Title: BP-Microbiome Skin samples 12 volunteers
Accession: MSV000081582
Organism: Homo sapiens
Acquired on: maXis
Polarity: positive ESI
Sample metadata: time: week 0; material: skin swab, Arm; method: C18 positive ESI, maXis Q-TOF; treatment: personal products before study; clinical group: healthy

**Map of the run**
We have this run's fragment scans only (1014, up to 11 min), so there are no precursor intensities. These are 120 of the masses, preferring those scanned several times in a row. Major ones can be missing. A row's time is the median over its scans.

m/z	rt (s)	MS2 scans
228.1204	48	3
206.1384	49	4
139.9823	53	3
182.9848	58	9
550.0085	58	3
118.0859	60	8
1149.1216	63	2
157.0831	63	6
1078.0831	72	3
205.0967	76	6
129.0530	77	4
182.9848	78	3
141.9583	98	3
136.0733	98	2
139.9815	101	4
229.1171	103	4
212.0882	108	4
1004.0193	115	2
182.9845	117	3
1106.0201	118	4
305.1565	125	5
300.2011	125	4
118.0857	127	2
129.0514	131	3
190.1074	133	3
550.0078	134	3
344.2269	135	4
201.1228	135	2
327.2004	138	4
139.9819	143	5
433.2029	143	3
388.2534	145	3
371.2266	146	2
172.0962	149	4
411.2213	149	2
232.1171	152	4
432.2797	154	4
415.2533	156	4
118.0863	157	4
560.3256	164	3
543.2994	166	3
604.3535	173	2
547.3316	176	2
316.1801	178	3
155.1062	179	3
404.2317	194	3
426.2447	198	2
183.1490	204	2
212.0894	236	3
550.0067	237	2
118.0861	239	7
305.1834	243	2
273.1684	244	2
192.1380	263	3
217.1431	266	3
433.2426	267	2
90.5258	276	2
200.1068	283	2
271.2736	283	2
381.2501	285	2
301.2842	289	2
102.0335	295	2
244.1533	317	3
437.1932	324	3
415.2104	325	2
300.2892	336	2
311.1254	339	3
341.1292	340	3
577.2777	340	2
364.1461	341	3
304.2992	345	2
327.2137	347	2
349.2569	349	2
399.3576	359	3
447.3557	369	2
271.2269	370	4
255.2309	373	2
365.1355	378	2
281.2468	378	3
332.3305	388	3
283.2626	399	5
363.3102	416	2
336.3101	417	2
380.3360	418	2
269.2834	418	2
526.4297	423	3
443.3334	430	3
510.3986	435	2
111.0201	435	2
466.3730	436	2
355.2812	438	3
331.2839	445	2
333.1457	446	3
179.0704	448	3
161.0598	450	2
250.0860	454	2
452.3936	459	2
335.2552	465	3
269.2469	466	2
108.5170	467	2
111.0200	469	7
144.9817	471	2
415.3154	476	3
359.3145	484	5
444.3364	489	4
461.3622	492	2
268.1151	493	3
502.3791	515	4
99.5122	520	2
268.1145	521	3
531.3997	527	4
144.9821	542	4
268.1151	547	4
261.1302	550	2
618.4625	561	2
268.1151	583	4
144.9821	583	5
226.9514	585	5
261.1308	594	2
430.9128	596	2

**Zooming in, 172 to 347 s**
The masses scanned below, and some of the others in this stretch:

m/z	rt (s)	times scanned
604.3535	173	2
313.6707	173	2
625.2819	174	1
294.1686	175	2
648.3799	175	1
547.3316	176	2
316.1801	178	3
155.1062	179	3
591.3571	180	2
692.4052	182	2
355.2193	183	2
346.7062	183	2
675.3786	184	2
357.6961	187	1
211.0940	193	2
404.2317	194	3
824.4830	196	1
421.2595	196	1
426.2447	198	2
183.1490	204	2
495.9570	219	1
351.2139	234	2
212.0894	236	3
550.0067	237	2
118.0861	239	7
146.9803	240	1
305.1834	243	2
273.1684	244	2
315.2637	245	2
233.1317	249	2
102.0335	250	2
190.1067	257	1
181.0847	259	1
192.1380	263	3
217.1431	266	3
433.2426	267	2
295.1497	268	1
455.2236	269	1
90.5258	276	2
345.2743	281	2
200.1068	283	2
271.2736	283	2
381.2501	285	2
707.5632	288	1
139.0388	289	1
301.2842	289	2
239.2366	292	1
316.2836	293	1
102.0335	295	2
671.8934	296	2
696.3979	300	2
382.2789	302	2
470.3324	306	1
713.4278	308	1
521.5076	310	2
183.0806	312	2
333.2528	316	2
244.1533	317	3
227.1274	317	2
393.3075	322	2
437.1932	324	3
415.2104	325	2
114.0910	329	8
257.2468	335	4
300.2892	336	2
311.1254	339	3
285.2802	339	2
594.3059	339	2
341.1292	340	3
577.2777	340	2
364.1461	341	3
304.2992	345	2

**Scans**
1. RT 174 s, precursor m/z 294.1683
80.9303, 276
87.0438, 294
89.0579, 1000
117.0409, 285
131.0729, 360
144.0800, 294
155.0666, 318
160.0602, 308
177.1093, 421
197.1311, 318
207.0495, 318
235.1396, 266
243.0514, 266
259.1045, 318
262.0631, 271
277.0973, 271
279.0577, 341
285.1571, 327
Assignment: Best ion formula, uncertain: C14H25NNaO4+. Another ion of the same compound would help confirm this. Much of the strong signal is not assigned to this ion.

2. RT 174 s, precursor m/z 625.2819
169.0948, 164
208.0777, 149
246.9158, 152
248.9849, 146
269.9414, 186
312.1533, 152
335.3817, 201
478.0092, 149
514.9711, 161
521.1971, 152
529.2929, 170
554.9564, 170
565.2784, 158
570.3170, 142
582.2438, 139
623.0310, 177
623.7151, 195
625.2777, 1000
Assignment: Best ion formula, uncertain: C26H50KO14+. Another ion of the same compound would help confirm this. Much of the strong signal is not assigned to this ion.

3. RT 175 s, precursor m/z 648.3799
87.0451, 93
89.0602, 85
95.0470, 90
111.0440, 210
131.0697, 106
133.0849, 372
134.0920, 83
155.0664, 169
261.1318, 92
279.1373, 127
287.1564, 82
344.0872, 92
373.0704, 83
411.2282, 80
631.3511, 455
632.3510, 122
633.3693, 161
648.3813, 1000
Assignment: Neutral losses: NH3 to 631.3511. Low-mass fragments fit 89.0602 C4H9O2+, 87.0451 C4H7O2+. Often a marker: 89.0602 (polyethylene glycol unit); isomers are possible. Ranked ion formulas (unconfirmed): C34H54N3O9+ 0.09. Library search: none.

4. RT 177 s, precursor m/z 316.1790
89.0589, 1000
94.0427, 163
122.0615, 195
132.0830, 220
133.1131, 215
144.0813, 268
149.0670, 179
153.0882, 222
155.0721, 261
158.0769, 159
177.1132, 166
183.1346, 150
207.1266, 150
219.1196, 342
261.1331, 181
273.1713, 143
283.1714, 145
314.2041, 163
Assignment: Neutral losses: HNCO to 273.1713. Low-mass fragments fit 144.0813 C10H10N+, 89.0589 C4H9O2+. Often a marker: 89.0589 (polyethylene glycol unit); isomers are possible. Formula: undetermined. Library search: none.

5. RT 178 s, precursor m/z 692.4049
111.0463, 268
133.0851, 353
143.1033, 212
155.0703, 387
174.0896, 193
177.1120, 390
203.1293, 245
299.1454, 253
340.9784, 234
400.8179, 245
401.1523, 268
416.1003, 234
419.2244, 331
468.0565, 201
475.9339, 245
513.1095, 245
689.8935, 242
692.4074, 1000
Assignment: Composition C30H62NO16+; not identified further. A better scan would help confirm this.

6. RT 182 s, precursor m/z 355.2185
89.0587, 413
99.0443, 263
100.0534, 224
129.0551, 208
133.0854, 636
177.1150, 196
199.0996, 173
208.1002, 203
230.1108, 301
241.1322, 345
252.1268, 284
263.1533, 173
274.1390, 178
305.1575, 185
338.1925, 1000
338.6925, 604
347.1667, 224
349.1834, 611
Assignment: Neutral losses: NH3 to 338.1925. Low-mass fragments fit 89.0587 C4H9O2+. Often a marker: 89.0587 (polyethylene glycol unit); isomers are possible. Formula: undetermined. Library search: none.

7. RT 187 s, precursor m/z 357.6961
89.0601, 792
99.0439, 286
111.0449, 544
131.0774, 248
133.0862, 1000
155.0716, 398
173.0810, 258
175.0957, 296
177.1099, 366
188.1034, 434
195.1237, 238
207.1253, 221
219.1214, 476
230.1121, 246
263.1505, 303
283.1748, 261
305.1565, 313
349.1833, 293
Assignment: Low-mass fragments fit 111.0449 C6H7O2+, 89.0601 C4H9O2+. Often a marker: 89.0601 (polyethylene glycol unit); isomers are possible. Formula: undetermined. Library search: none.

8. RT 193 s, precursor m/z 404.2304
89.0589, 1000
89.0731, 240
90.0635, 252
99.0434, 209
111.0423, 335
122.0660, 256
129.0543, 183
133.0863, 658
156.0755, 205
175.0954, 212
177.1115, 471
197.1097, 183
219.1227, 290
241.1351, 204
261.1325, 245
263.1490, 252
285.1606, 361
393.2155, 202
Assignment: Low-mass fragments fit 89.0589 C4H9O2+. Often a marker: 89.0589 (polyethylene glycol unit); isomers are possible. Formula: undetermined. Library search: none.

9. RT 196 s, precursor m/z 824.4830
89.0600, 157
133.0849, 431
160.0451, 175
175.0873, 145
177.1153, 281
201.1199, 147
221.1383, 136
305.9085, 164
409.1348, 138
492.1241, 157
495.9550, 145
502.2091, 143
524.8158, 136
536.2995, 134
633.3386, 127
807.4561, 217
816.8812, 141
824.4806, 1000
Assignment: Neutral losses: NH3 to 807.4561. Low-mass fragments fit 89.0600 C4H9O2+. Often a marker: 89.0600 (polyethylene glycol unit); isomers are possible. Formula: undetermined. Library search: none.

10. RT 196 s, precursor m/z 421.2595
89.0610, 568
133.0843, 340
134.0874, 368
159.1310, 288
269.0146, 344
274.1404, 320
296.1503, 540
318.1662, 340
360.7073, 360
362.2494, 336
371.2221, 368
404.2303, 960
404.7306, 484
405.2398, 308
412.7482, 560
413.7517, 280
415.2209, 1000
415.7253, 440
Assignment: Neutral losses: NH3 to 404.2303. Low-mass fragments fit 89.0610 C4H9O2+. Often a marker: 89.0610 (polyethylene glycol unit); isomers are possible. Formula: undetermined. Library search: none.

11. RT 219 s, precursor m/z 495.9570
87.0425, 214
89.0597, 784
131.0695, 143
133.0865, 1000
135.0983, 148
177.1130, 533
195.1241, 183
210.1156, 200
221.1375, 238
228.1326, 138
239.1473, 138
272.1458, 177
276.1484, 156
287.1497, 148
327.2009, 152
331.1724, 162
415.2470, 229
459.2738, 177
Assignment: Low-mass fragments fit 89.0597 C4H9O2+, 87.0425 C4H7O2+. Often a marker: 89.0597 (polyethylene glycol unit); isomers are possible. Formula: undetermined. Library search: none.

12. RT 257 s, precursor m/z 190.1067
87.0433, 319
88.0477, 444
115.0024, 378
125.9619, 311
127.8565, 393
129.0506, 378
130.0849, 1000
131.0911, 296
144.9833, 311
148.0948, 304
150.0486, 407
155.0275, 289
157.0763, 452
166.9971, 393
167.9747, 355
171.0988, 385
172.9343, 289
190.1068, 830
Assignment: Best ion formula, uncertain: C8H16NO4+. The call may need more than this one scan. Much of the strong signal is not assigned to this ion.

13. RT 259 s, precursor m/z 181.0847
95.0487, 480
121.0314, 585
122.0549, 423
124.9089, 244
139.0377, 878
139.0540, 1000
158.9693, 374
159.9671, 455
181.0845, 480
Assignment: Composition C10H13O3+; not identified further. A better scan would help confirm this. Much of the strong signal is not assigned to this ion.

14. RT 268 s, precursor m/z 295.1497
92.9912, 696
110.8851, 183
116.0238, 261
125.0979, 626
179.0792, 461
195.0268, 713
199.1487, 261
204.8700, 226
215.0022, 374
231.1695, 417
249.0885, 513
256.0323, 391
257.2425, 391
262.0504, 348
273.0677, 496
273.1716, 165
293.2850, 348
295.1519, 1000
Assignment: Best ion formula, uncertain: C14H24NaO5+. Another ion of the same compound would help confirm this. Much of the strong signal is not assigned to this ion.

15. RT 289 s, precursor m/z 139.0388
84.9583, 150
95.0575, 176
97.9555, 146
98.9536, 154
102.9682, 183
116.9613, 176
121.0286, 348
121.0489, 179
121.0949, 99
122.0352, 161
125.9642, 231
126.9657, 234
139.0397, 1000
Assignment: Best ion formula, uncertain: C7H7O3+.

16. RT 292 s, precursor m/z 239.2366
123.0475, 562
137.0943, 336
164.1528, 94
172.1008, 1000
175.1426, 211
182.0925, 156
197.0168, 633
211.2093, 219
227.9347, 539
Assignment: Best ion formula, uncertain: C16H31O+. Another ion of the same compound would help confirm this. Much of the strong signal is not assigned to this ion.

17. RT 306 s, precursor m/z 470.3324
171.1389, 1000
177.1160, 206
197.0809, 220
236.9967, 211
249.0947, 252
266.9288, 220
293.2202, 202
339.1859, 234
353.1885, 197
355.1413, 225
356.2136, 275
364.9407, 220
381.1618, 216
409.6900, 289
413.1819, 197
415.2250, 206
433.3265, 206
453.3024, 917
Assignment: Neutral losses: NH3 to 453.3024. Low-mass fragments fit 171.1389 C10H19O2+. Formula: undetermined. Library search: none.

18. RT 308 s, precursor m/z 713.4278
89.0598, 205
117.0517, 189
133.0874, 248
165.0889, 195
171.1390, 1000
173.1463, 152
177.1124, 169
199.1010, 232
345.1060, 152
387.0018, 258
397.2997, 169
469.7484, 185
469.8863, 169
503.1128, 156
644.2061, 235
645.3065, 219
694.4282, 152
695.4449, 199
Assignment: Low-mass fragments fit 171.1390 C10H19O2+, 89.0598 C4H9O2+. Often a marker: 89.0598 (polyethylene glycol unit); isomers are possible. Formula: undetermined. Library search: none.

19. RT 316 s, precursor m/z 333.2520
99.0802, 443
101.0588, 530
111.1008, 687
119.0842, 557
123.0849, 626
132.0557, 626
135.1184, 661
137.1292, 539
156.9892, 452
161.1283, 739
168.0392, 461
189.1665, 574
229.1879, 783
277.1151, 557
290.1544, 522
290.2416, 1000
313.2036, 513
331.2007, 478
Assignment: Formula: undetermined. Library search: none.

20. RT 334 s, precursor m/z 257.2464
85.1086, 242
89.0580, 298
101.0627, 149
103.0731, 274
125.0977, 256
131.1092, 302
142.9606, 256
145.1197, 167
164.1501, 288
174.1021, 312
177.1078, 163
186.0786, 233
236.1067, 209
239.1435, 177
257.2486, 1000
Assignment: Best ion formula, uncertain: C16H33O2+. A better scan would help confirm this. Much of the strong signal is not assigned to this ion.

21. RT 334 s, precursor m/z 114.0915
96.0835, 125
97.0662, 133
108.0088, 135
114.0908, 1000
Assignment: Best ion formula, uncertain: C6H12NO+. A better scan would help confirm this.

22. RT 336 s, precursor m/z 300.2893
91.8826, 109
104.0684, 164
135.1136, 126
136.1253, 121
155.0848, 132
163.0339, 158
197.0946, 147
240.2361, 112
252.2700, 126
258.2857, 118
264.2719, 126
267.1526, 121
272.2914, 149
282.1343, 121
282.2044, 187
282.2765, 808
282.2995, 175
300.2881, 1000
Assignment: Composition C18H38NO2+; not identified further.

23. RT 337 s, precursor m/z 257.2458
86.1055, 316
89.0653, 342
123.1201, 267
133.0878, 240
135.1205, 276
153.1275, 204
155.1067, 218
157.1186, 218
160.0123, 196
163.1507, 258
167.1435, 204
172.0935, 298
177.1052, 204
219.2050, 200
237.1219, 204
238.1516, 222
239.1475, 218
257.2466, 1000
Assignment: Best ion formula, uncertain: C16H33O2+. A better scan would help confirm this. Much of the strong signal is not assigned to this ion.

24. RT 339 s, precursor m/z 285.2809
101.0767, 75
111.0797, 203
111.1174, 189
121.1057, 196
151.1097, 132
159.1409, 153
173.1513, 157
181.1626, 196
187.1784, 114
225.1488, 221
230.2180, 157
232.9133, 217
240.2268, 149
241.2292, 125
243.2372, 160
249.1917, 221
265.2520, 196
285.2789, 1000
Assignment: Best ion formula, uncertain: C18H37O2+. A better scan would help confirm this. Much of the strong signal is not assigned to this ion.

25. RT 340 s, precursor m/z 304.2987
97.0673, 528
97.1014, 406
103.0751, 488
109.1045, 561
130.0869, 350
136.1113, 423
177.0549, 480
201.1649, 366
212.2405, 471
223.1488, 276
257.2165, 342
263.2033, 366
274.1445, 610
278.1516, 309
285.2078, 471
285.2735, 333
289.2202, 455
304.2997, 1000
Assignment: Best ion formula, uncertain: C21H38N+. A better scan would help confirm this. Much of the strong signal is not assigned to this ion.

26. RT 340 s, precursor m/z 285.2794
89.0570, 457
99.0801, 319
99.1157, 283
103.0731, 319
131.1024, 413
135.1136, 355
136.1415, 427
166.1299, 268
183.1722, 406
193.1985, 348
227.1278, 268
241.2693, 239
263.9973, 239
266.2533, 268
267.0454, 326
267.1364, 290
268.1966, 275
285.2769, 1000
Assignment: Best ion formula, uncertain: C18H37O2+. A better scan would help confirm this. Much of the strong signal is not assigned to this ion.

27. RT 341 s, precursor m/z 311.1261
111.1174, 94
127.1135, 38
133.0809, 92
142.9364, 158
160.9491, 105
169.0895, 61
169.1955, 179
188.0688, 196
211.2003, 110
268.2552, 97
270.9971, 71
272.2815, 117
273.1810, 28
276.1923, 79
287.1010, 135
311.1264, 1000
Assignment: Low-mass fragments fit 111.1174 C8H15+. Formula: undetermined. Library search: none.

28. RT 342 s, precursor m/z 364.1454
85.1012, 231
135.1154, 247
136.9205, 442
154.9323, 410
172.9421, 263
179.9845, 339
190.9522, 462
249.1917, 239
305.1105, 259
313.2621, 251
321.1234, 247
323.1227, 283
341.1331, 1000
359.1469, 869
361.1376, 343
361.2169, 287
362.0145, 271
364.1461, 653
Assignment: Low-mass fragments fit 85.1012 C6H13+. Formula: undetermined. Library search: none.

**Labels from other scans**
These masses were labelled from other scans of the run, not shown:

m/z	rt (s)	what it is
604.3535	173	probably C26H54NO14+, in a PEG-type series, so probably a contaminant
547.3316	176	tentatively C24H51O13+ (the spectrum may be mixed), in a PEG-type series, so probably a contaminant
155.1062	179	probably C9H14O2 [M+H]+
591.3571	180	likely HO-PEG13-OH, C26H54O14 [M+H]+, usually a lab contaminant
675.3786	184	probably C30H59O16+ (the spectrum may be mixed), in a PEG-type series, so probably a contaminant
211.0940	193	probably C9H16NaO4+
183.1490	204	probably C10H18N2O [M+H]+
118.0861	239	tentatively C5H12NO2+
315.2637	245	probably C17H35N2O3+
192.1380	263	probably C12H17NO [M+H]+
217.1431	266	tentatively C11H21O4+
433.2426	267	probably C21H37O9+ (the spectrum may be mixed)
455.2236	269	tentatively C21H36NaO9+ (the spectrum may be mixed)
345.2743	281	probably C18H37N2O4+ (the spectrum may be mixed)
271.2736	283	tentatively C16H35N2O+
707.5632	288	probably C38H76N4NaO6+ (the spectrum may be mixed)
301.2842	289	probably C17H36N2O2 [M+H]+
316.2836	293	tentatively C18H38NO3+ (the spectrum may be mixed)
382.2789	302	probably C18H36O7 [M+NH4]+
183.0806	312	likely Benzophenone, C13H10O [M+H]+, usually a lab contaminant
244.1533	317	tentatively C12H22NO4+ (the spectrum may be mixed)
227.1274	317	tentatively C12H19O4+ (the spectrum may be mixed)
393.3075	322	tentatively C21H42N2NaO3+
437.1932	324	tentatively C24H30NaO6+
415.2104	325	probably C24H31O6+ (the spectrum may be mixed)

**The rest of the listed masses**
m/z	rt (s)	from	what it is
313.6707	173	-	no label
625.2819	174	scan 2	tentatively C26H50KO14+ (the spectrum may be mixed)
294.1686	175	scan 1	tentatively C14H25NNaO4+ (the spectrum may be mixed), in a PEG-type series, so probably a contaminant
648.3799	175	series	probably an ethoxylated polymer, one of a series 44.026 Da apart in neutral mass
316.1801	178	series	probably an ethoxylated polymer, one of a series 44.026 Da apart in neutral mass
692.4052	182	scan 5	probably C30H62NO16+, in a PEG-type series, so probably a contaminant
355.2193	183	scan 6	no label
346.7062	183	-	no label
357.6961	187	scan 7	no label
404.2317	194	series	probably an ethoxylated polymer, one of a series 44.026 Da apart in neutral mass
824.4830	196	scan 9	no label
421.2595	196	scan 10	no label
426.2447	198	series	probably an ethoxylated polymer, one of a series 44.026 Da apart in neutral mass
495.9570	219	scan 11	no label
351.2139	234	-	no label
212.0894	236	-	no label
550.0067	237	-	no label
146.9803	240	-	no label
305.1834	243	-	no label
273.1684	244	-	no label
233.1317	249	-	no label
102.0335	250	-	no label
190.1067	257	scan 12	tentatively C8H16NO4+ (the spectrum may be mixed)
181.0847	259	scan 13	probably C10H13O3+ (the spectrum may be mixed)
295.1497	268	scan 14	tentatively C14H24NaO5+ (the spectrum may be mixed)
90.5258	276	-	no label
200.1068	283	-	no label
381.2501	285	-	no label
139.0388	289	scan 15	tentatively C7H7O3+
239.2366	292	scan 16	tentatively C16H31O+ (the spectrum may be mixed)
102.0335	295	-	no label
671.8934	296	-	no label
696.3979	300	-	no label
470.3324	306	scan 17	no label
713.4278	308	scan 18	no label
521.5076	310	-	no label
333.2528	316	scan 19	no label
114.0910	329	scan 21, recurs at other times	tentatively C6H12NO+ (perhaps background, or a peak's tail)
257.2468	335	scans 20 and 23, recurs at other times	tentatively C16H33O2+ (the spectrum may be mixed) (perhaps background, or a peak's tail)
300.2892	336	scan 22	probably C18H38NO2+
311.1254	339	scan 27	no label
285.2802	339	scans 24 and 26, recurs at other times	tentatively C18H37O2+ (the spectrum may be mixed) (perhaps background, or a peak's tail)
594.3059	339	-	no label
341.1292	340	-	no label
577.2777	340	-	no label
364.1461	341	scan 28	no label
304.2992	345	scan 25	tentatively C21H38N+ (the spectrum may be mixed)